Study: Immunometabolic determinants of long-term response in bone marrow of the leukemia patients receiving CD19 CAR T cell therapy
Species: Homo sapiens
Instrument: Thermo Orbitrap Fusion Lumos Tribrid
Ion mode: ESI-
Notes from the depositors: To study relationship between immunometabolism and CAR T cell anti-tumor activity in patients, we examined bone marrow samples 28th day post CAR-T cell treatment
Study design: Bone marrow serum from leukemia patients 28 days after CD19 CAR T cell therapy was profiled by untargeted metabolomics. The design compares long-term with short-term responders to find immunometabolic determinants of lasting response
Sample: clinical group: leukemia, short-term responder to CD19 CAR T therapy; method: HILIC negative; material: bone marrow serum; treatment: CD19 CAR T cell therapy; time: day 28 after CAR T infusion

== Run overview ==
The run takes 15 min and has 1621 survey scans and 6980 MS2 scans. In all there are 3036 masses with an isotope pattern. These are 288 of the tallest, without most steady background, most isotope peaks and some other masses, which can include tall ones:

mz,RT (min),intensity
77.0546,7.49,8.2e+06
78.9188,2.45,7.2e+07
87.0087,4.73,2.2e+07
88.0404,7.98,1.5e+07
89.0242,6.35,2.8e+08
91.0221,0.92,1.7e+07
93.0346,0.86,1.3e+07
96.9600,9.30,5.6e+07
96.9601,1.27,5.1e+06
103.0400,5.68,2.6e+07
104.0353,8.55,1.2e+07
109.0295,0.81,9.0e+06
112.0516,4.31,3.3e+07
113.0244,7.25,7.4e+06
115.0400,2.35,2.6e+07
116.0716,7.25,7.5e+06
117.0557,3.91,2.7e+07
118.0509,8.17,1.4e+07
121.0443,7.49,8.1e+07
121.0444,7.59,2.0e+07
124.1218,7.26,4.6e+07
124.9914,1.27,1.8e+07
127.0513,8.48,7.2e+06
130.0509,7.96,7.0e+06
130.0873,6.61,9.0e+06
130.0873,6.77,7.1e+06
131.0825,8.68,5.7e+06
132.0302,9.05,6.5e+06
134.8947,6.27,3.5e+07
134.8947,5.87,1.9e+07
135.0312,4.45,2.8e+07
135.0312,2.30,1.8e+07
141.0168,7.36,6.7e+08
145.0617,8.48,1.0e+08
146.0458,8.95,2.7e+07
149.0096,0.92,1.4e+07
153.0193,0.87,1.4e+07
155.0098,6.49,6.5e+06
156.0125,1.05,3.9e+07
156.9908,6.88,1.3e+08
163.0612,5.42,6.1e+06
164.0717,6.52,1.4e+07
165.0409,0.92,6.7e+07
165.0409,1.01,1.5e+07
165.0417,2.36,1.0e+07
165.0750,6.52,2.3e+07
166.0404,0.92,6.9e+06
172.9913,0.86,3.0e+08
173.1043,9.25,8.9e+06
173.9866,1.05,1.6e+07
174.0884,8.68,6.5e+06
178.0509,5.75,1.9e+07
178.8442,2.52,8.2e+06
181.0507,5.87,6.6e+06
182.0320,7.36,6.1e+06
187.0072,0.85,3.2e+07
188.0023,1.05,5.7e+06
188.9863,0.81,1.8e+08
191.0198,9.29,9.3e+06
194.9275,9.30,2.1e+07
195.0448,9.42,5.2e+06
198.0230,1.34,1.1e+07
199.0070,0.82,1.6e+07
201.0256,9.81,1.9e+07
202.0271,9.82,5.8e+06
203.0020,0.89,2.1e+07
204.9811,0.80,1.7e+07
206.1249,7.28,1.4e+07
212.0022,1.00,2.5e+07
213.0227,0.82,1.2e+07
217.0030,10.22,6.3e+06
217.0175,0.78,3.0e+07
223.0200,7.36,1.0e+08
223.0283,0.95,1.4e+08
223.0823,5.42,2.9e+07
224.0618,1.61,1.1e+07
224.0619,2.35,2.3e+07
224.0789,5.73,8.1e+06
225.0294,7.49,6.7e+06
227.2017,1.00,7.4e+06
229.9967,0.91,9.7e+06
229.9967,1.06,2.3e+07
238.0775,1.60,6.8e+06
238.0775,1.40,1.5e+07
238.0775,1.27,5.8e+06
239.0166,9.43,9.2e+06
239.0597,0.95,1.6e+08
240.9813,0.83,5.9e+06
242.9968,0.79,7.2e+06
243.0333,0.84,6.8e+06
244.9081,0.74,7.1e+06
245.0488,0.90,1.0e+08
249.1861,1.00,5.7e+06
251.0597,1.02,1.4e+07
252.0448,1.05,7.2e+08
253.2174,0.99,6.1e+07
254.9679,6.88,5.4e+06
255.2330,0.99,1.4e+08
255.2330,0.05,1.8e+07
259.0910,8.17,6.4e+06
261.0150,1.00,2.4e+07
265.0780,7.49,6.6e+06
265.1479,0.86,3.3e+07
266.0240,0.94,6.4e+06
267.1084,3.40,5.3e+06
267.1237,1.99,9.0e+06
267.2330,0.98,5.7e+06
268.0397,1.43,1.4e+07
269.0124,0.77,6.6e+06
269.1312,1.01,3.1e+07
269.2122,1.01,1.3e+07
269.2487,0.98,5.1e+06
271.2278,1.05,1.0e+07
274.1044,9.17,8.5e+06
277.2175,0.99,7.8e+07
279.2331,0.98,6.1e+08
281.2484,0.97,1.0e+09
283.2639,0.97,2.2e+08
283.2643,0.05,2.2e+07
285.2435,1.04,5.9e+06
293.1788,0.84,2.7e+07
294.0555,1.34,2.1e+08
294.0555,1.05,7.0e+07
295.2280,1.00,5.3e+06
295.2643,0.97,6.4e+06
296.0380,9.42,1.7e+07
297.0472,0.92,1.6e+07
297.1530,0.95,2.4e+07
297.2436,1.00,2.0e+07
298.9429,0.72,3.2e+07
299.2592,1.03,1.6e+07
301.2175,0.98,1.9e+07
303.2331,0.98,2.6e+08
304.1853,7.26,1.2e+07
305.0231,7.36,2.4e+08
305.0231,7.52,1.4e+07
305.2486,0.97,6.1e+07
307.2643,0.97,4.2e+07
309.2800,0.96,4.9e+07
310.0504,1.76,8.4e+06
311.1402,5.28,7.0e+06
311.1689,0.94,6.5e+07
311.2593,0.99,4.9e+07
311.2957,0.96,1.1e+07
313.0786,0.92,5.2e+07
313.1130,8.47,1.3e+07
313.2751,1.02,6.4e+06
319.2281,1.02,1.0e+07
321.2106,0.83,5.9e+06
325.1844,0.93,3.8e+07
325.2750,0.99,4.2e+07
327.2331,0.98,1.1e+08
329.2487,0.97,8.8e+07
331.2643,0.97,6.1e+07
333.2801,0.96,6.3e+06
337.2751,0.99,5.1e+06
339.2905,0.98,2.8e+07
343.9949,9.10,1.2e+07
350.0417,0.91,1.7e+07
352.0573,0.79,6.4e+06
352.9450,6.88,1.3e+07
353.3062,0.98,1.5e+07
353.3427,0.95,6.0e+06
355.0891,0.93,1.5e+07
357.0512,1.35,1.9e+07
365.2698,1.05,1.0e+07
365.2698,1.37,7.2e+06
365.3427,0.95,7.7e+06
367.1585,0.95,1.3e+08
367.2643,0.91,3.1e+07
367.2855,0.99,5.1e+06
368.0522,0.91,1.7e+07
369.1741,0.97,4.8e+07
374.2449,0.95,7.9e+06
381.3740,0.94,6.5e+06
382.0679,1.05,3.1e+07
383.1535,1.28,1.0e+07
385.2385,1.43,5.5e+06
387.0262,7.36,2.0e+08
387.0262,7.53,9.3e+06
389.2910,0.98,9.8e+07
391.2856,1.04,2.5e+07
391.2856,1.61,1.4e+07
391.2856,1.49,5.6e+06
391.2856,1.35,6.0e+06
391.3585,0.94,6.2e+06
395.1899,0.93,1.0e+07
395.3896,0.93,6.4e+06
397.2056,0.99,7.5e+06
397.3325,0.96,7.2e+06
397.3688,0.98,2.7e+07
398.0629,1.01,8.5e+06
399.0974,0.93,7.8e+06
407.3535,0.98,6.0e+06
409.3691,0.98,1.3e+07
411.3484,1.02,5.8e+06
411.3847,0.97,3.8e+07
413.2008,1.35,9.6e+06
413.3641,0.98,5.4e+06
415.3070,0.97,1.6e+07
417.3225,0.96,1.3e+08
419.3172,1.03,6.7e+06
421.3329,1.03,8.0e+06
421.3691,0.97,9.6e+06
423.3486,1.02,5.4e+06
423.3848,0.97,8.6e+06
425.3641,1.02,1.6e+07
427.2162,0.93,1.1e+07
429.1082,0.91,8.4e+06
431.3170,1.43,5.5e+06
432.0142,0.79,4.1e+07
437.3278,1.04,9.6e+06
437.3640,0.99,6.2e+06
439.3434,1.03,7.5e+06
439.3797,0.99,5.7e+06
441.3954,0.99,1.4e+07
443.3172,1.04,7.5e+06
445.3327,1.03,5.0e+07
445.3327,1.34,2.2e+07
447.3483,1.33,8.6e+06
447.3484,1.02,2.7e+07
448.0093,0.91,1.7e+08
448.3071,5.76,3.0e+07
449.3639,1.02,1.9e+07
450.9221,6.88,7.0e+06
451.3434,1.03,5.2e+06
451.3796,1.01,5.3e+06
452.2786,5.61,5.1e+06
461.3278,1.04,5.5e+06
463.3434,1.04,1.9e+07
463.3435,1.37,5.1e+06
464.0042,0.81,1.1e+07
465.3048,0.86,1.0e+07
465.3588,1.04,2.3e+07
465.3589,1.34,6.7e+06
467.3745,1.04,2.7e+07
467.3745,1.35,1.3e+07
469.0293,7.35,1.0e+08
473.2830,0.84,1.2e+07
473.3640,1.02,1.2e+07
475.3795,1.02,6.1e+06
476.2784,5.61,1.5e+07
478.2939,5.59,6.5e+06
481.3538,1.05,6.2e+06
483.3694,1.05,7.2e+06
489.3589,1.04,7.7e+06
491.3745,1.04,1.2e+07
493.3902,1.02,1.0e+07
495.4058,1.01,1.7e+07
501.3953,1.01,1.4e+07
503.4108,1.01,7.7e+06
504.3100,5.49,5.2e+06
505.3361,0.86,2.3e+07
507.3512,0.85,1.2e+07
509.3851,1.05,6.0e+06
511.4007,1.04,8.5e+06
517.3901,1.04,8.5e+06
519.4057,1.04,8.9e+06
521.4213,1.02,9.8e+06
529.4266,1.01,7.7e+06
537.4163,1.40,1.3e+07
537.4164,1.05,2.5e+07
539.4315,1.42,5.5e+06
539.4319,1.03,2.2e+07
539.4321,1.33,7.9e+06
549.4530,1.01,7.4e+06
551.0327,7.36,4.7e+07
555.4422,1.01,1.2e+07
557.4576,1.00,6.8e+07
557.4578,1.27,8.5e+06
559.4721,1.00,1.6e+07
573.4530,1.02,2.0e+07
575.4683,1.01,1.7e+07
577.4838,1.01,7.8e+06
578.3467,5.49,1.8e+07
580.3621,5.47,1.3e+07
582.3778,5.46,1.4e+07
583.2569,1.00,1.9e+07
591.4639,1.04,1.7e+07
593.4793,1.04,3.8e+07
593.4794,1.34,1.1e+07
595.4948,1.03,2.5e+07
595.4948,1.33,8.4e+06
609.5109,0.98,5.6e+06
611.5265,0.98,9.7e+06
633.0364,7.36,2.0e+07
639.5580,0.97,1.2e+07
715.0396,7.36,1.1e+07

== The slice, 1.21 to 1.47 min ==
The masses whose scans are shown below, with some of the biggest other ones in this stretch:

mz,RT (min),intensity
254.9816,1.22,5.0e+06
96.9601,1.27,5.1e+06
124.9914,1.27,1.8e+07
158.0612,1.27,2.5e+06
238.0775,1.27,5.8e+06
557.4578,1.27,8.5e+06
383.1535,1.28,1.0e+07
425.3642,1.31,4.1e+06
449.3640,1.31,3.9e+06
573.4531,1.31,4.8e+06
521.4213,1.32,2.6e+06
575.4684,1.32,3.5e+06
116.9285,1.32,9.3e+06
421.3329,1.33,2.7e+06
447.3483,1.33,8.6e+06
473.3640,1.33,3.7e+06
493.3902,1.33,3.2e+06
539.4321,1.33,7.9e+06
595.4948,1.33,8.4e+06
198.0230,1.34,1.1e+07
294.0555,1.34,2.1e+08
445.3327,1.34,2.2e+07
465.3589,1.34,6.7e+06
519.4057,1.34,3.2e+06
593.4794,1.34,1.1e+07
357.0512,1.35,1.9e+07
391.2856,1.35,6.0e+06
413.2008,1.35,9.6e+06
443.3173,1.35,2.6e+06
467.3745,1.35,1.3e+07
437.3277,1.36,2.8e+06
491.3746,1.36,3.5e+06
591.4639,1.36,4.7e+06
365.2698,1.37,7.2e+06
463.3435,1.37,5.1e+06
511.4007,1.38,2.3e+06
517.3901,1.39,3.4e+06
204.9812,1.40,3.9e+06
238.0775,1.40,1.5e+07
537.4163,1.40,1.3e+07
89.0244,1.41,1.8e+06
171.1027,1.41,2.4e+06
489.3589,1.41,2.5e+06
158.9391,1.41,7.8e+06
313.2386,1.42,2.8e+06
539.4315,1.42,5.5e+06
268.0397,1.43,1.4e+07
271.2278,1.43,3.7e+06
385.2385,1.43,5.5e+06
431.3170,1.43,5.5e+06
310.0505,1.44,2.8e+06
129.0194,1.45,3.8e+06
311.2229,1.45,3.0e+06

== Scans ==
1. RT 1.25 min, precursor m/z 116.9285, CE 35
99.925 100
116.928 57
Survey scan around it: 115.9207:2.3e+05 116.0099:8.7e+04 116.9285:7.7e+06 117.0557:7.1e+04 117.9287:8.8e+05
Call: Reads as inorganic or metal-containing ion. This scan alone may not settle the call.

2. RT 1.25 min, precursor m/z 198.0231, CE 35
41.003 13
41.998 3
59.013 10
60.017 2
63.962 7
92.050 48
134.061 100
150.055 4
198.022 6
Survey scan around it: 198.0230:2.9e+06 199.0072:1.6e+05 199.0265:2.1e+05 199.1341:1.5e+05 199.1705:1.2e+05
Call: The ion is C8H8NO3S-. Likely class: Benzene and substituted derivatives.
Annotated peaks:
41.003 C2HO-
59.013 C2H3O2-
92.050 C6H6N-
134.061 C8H8NO- (O2S lost)
198.022 C8H8NO3S- precursor

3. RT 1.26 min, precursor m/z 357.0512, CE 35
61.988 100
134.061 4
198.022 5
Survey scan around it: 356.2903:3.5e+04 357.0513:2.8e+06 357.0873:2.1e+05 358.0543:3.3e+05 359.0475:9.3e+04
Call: Best ion formula, uncertain: C12H13N4O7S-.
Annotated peaks:
198.022 C8H8NO3S-

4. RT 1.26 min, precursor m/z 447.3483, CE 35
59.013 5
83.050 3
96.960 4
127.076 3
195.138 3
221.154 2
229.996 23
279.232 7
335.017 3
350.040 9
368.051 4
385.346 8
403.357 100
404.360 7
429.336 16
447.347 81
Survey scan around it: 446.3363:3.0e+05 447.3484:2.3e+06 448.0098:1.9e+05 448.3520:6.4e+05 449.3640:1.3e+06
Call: C28H47O4-; most likely C28H48O4 as [M-H]-. No structure assigned. Likely class: Fatty Acyls.
Annotated peaks:
59.013 C2H3O2-
279.232 C18H31O2-
385.346 C27H45O- (CH2O3 lost)
403.357 C27H47O2- (CO2 lost)
429.336 C28H45O3- (H2O lost)
447.347 C28H47O4- precursor

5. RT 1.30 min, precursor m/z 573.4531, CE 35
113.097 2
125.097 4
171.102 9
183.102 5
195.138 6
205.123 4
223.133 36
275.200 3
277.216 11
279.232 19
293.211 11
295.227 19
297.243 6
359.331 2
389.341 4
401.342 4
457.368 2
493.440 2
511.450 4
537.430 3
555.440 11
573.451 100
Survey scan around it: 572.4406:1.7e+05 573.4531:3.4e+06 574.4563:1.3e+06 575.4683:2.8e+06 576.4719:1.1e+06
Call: The ion is C36H61O5-.
Annotated peaks:
113.097 C7H13O-
125.097 C8H13O-
171.102 C9H15O3-
183.102 C10H15O3-
195.138 C12H19O2-
205.123 C13H17O2-
223.133 C13H19O3-
275.200 C18H27O2-
277.216 C18H29O2-
279.232 C18H31O2-
293.211 C18H29O3-
295.227 C18H31O3-
297.243 C18H33O3-
359.331 C25H43O-
389.341 C26H45O2-
401.342 C27H45O2-
457.368 C30H49O3-
493.440 C35H57O- (CH4O4 lost)
511.450 C35H59O2- (CH2O3 lost)
537.430 C36H57O3- (2 H2O lost)
555.440 C36H59O4- (H2O lost)
573.451 C36H61O5- precursor

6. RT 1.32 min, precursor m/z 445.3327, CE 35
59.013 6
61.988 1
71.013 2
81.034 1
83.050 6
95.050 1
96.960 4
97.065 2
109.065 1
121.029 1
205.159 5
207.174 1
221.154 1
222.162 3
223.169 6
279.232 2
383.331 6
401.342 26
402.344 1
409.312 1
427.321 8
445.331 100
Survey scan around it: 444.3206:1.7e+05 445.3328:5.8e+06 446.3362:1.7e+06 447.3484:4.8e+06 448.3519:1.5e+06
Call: The ion is C28H45O4-.
Annotated peaks:
59.013 C2H3O2-
71.013 C3H3O2-
81.034 C5H5O-
83.050 C5H7O-
95.050 C6H7O-
97.065 C6H9O-
109.065 C7H9O-
121.029 C7H5O2-
205.159 C14H21O-
207.174 C14H23O-
221.154 C14H21O2-
222.162 C14H22O2-•
223.169 C14H23O2-
279.232 C18H31O2-
383.331 C27H43O- (CH2O3 lost)
401.342 C27H45O2- (CO2 lost)
427.321 C28H43O3- (H2O lost)
445.331 C28H45O4- precursor

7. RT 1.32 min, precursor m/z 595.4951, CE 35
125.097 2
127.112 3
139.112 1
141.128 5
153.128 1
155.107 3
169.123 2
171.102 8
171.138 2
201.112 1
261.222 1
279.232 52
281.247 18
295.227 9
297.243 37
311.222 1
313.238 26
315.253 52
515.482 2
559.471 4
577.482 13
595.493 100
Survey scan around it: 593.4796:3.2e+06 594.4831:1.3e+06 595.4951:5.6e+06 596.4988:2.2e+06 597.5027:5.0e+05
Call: The ion is C36H67O6-. Likely class: Fatty Acyls.
Annotated peaks:
125.097 C8H13O-
127.112 C8H15O-
141.128 C9H17O-
155.107 C9H15O2-
171.102 C9H15O3-
279.232 C18H31O2-
281.247 C18H33O2-
295.227 C18H31O3-
297.243 C18H33O3-
313.238 C18H33O4-
315.253 C18H35O4-
559.471 C36H63O4- (2 H2O lost)
577.482 C36H65O5- (H2O lost)
595.493 C36H67O6- precursor

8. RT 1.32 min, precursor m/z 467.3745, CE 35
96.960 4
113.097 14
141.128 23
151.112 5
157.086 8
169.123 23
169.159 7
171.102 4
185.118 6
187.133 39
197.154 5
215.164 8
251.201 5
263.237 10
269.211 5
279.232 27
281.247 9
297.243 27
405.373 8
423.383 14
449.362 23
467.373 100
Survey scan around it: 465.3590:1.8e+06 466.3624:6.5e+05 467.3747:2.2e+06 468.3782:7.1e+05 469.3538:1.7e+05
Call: C28H51O5-; most likely C28H52O5 as [M-H]-. No structure assigned. Likely class: Fatty Acyls.
Annotated peaks:
113.097 C7H13O-
141.128 C9H17O-
151.112 C10H15O-
157.086 C8H13O3-
169.123 C10H17O2-
169.159 C11H21O-
171.102 C9H15O3-
185.118 C10H17O3-
187.133 C10H19O3-
197.154 C12H21O2-
215.164 C12H23O3-
251.201 C16H27O2-
263.237 C18H31O-
269.211 C16H29O3-
279.232 C18H31O2-
281.247 C18H33O2-
297.243 C18H33O3-
405.373 C27H49O2- (CH2O3 lost)
423.383 C27H51O3- (CO2 lost)
449.362 C28H49O4- (H2O lost)
467.373 C28H51O5- precursor

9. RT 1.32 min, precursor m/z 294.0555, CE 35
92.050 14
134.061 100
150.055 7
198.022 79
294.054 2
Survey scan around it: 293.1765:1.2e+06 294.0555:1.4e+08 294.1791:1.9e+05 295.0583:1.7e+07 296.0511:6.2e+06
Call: Tentatively Acetyl-sulfamethoxazole, CC(=O)Nc1ccc(S(=O)(=O)Nc2cc(C)on2)cc1 (C12H13N3O4S, [M-H]-). Likely class: Benzene and substituted derivatives.
Candidates for C12H13N3O4S [M-H]-, with the chance of each:
Acetyl-sulfamethoxazole, CC(=O)Nc1ccc(S(=O)(=O)Nc2cc(C)on2)cc1 (0.53)
other (0.47)
Annotated peaks:
92.050 C6H6N-
134.061 C8H8NO-
150.055 C8H8NO2-
198.022 C8H8NO3S- (C4H4N2O lost)
294.054 C12H12N3O4S- precursor

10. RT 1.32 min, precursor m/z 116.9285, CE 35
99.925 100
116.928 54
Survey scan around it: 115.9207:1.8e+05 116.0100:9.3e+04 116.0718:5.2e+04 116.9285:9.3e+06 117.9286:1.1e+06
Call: Reads as inorganic or metal-containing ion. This scan alone may not settle the call.

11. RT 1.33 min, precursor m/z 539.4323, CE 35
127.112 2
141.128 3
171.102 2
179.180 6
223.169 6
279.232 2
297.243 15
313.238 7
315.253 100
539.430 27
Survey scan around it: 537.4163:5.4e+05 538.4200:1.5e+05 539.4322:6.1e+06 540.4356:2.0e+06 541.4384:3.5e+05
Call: The ion is C32H59O6-. Likely class: Fatty Acyls.
Annotated peaks:
179.180 C13H23-
223.169 C14H23O2-
297.243 C18H33O3-
313.238 C18H33O4-
315.253 C18H35O4-
539.430 C32H59O6- precursor

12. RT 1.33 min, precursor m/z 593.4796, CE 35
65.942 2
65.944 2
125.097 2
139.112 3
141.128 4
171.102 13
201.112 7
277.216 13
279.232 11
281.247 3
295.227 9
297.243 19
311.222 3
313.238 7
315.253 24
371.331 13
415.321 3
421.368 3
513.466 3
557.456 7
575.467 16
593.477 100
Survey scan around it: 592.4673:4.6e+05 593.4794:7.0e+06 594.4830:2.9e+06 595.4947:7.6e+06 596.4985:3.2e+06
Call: C36H65O6-; most likely C36H66O6 as [M-H]-. No structure assigned. Likely class: Fatty Acyls.
Annotated peaks:
125.097 C8H13O-
139.112 C9H15O-
141.128 C9H17O-
171.102 C9H15O3-
201.112 C10H17O4-
277.216 C18H29O2-
279.232 C18H31O2-
281.247 C18H33O2-
295.227 C18H31O3-
297.243 C18H33O3-
311.222 C18H31O4-
313.238 C18H33O4-
315.253 C18H35O4-
371.331 C26H43O-
421.368 C27H49O3-
513.466 C35H61O2- (CH4O4 lost)
557.456 C36H61O4- (2 H2O lost)
575.467 C36H63O5- (H2O lost)
593.477 C36H65O6- precursor

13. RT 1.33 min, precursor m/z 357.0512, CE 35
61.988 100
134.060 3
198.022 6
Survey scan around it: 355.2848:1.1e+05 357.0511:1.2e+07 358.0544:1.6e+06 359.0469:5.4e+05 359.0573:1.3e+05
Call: Elutes with scan 9, and the two masses fit one molecule, C12H13N3O4S, as [M-H]- there and [M+NO3]- here. So this ion is probably C12H13N4O7S-.
Annotated peaks:
198.022 C8H8NO3S-

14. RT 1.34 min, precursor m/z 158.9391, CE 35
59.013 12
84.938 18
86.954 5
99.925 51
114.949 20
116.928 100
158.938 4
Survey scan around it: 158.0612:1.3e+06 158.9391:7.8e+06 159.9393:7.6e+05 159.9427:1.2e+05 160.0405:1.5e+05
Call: Reads as inorganic or metal-containing ion.

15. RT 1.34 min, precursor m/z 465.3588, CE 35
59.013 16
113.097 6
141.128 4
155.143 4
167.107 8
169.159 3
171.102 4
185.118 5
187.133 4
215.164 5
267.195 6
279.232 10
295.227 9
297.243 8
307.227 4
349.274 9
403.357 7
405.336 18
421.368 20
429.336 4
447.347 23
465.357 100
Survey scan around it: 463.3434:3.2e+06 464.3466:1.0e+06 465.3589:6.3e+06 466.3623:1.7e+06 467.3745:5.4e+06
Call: The ion is C28H49O5-.
Annotated peaks:
59.013 C2H3O2-
113.097 C7H13O-
141.128 C9H17O-
155.143 C10H19O-
167.107 C10H15O2-
169.159 C11H21O-
171.102 C9H15O3-
185.118 C10H17O3-
187.133 C10H19O3-
215.164 C12H23O3-
267.195 C16H27O3-
279.232 C18H31O2-
295.227 C18H31O3-
297.243 C18H33O3-
307.227 C19H31O3-
349.274 C22H37O3-
403.357 C27H47O2- (CH2O3 lost)
405.336 C26H45O3- (C2H4O2 lost)
421.368 C27H49O3- (CO2 lost)
429.336 C28H45O3- (2 H2O lost)
447.347 C28H47O4- (H2O lost)
465.357 C28H49O5- precursor

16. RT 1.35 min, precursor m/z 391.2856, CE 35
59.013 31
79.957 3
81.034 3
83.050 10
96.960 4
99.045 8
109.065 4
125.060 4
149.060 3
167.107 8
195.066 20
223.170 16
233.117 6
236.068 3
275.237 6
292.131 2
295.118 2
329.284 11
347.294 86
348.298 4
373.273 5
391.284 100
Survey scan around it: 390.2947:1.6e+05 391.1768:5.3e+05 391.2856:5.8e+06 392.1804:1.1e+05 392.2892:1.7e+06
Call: C24H39O4-; most likely C24H40O4 as [M-H]-. No structure assigned.
Annotated peaks:
59.013 C2H3O2-
83.050 C5H7O-
99.045 C5H7O2-
109.065 C7H9O-
125.060 C7H9O2-
167.107 C10H15O2-
195.066 C10H11O4-
223.170 C14H23O2-
233.117 C14H17O3-
275.237 C19H31O-
329.284 C23H37O- (CH2O3 lost)
347.294 C23H39O2- (CO2 lost)
373.273 C24H37O3- (H2O lost)
391.284 C24H39O4- precursor

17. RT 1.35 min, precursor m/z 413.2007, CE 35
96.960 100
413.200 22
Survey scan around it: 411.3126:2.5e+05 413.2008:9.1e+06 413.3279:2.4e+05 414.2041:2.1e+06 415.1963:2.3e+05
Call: C21H33O6S-; most likely C21H34O6S as [M-H]-. No structure assigned. Likely class: Steroids and steroid derivatives. This scan alone may not settle the call.
Candidates for C21H34O6S [M-H]-, with the chance of each:
CC(O)C1(O)CCC2C3CC=C4CC(OS(=O)(=O)O)CCC4(C)C3CCC21C (0.09)
N-Palmitoyl Arginine, CC12CCC3C(CCC4CCCCC43C)C1CCC2=CC(O)(O)OS(=O)(=O)O (0.07)
other (0.84)
Annotated peaks:
96.960 HO4S-
413.200 C21H33O6S- precursor

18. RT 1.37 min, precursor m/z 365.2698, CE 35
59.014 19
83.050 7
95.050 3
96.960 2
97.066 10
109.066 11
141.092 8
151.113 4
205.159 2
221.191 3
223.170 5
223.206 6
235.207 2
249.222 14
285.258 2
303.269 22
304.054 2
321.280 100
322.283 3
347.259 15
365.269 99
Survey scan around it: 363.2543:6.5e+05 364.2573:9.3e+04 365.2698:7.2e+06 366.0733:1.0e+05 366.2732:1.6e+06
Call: C22H37O4-; most likely C22H38O4 as [M-H]-. No structure assigned.

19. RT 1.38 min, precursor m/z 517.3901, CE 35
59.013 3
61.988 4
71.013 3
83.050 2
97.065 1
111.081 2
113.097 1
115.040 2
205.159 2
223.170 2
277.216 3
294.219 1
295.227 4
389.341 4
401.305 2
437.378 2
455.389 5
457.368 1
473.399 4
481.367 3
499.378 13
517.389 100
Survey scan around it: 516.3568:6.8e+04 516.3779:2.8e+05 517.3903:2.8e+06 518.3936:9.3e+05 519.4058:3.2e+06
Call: The ion is C32H53O5-.
Annotated peaks:
59.013 C2H3O2-
71.013 C3H3O2-
83.050 C5H7O-
97.065 C6H9O-
111.081 C7H11O-
113.097 C7H13O-
115.040 C5H7O3-
205.159 C14H21O-
223.170 C14H23O2-
277.216 C18H29O2-
295.227 C18H31O3-
389.341 C26H45O2-
401.305 C26H41O3-
481.367 C32H49O3- (2 H2O lost)
517.389 C32H53O5- precursor

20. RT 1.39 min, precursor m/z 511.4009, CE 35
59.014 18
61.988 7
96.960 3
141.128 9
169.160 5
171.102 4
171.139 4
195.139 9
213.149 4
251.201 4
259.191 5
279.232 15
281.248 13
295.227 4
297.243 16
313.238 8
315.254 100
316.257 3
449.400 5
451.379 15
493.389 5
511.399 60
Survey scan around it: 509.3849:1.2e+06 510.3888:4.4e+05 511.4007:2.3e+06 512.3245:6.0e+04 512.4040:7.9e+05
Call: Best ion formula, uncertain: C30H55O6-.

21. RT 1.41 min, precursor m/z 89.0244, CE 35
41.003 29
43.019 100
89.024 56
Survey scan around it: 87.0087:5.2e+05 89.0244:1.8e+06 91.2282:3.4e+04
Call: The ion is C3H5O3-.
Annotated peaks:
41.003 C2HO- (CH4O2 lost)
43.019 C2H3O- (CH2O2 lost)
89.024 C3H5O3- precursor

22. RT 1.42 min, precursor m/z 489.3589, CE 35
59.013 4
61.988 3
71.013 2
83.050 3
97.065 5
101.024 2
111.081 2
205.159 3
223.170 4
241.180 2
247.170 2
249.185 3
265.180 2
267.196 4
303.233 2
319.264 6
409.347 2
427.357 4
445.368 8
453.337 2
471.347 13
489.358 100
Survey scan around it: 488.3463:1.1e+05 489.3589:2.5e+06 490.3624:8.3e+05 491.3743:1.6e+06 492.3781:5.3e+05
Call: The ion is C30H49O5-.
Annotated peaks:
59.013 C2H3O2-
71.013 C3H3O2-
83.050 C5H7O-
97.065 C6H9O-
101.024 C4H5O3-
111.081 C7H11O-
205.159 C14H21O-
223.170 C14H23O2-
241.180 C14H25O3-
247.170 C16H23O2-
249.185 C16H25O2-
265.180 C16H25O3-
267.196 C16H27O3-
319.264 C21H35O2-
489.358 C30H49O5- precursor

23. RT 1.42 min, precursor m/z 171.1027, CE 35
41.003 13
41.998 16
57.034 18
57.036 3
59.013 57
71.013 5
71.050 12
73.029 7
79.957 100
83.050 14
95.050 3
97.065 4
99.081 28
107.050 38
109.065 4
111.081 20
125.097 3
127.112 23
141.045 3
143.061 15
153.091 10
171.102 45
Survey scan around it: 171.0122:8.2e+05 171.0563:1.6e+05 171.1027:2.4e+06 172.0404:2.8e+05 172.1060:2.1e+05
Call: The ion is C9H15O3-. May be an in-source fragment.
Annotated peaks:
41.003 C2HO-
57.034 C3H5O-
59.013 C2H3O2-
71.013 C3H3O2-
71.050 C4H7O-
73.029 C3H5O2- (C6H10O lost)
83.050 C5H7O- (C4H8O2 lost)
99.081 C6H11O- (C3H4O2 lost)
107.050 C7H7O-
111.081 C7H11O- (C2H4O2 lost)
127.112 C8H15O- (CO2 lost)
153.091 C9H13O2- (H2O lost)
171.102 C9H15O3- precursor

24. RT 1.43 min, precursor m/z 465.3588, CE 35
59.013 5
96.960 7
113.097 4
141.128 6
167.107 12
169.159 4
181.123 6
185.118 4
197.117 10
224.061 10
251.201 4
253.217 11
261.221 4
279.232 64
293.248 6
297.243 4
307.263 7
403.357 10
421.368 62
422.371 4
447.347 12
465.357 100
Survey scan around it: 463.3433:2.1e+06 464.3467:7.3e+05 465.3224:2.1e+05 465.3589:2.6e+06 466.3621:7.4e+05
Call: C28H49O5-; most likely C28H50O5 as [M-H]-. No structure assigned.
Annotated peaks:
59.013 C2H3O2-
113.097 C7H13O-
141.128 C9H17O-
167.107 C10H15O2-
169.159 C11H21O-
181.123 C11H17O2-
185.118 C10H17O3-
197.117 C11H17O3-
251.201 C16H27O2-
253.217 C16H29O2-
261.221 C18H29O-
279.232 C18H31O2-
293.248 C19H33O2-
297.243 C18H33O3-
307.263 C20H35O2-
403.357 C27H47O2- (CH2O3 lost)
421.368 C27H49O3- (CO2 lost)
465.357 C28H49O5- precursor

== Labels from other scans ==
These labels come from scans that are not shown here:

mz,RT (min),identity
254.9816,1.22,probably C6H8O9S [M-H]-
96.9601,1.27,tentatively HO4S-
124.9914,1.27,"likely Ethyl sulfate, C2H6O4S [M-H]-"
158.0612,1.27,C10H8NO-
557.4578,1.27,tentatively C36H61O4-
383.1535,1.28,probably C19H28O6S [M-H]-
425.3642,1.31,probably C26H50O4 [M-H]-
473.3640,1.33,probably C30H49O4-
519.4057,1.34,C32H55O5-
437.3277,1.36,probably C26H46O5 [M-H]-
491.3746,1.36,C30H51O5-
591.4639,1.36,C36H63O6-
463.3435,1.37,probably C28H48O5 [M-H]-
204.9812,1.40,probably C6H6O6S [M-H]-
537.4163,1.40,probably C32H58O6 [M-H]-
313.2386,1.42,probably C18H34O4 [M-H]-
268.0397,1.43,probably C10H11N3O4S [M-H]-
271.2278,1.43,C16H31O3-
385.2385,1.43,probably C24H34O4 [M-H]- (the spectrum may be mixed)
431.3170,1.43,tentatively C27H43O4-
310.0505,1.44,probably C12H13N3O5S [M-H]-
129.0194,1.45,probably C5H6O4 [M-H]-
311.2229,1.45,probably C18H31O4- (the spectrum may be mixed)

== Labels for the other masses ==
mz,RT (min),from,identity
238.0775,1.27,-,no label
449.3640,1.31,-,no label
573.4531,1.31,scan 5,C36H61O5-
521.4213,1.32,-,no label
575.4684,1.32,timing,probably [M-H-H2O]- of the molecule that gives 593.4794 (C36H66O6)
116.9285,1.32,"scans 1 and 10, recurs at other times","probably an inorganic or metal-containing ion (perhaps background, or a peak's tail)"
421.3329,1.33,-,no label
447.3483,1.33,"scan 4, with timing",probably [M-H-H2O]- of the molecule that gives 465.3589 (C28H50O5)
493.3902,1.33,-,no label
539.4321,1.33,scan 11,C32H59O6-
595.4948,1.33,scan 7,C36H67O6-
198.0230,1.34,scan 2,C8H8NO3S-
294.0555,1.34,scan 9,"tentatively Acetyl-sulfamethoxazole, C12H13N3O4S [M-H]-"
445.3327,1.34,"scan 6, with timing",probably [M-H-H2O]- of the molecule that gives 463.3435 (C28H48O5)
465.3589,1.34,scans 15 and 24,probably C28H50O5 [M-H]-
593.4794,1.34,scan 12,probably C36H66O6 [M-H]-
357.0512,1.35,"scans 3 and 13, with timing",probably [M+NO3]- of the molecule that gives 294.0555 (tentatively Acetyl-sulfamethoxazole)
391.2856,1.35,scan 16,probably C24H40O4 [M-H]-
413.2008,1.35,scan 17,probably C21H34O6S [M-H]-
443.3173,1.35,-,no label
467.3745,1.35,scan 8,probably C28H52O5 [M-H]-
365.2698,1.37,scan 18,probably C22H38O4 [M-H]-
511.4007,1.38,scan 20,tentatively C30H55O6-
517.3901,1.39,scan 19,C32H53O5-
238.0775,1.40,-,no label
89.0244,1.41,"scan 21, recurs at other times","C3H5O3- (perhaps background, or a peak's tail)"
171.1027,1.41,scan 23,C9H15O3-
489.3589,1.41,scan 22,C30H49O5-
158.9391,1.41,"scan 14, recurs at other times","probably an inorganic or metal-containing ion (perhaps background, or a peak's tail)"
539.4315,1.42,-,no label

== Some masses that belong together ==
- At 1.34 min, 2 masses probably come from one molecule, tentatively Acetyl-sulfamethoxazole (C12H13N3O4S): 294.0555 [M-H]- and 357.0512 [M+NO3]-.
- At 1.34 min, 2 masses probably come from one molecule, C36H66O6: 593.4794 [M-H]- and 575.4684 [M-H-H2O]-.
- At 1.34 min, 2 masses probably come from one molecule, C28H50O5: 465.3589 [M-H]- and 447.3483 [M-H-H2O]-.
- At 1.37 min, 2 masses probably come from one molecule, C28H48O5: 463.3435 [M-H]- and 445.3327 [M-H-H2O]-.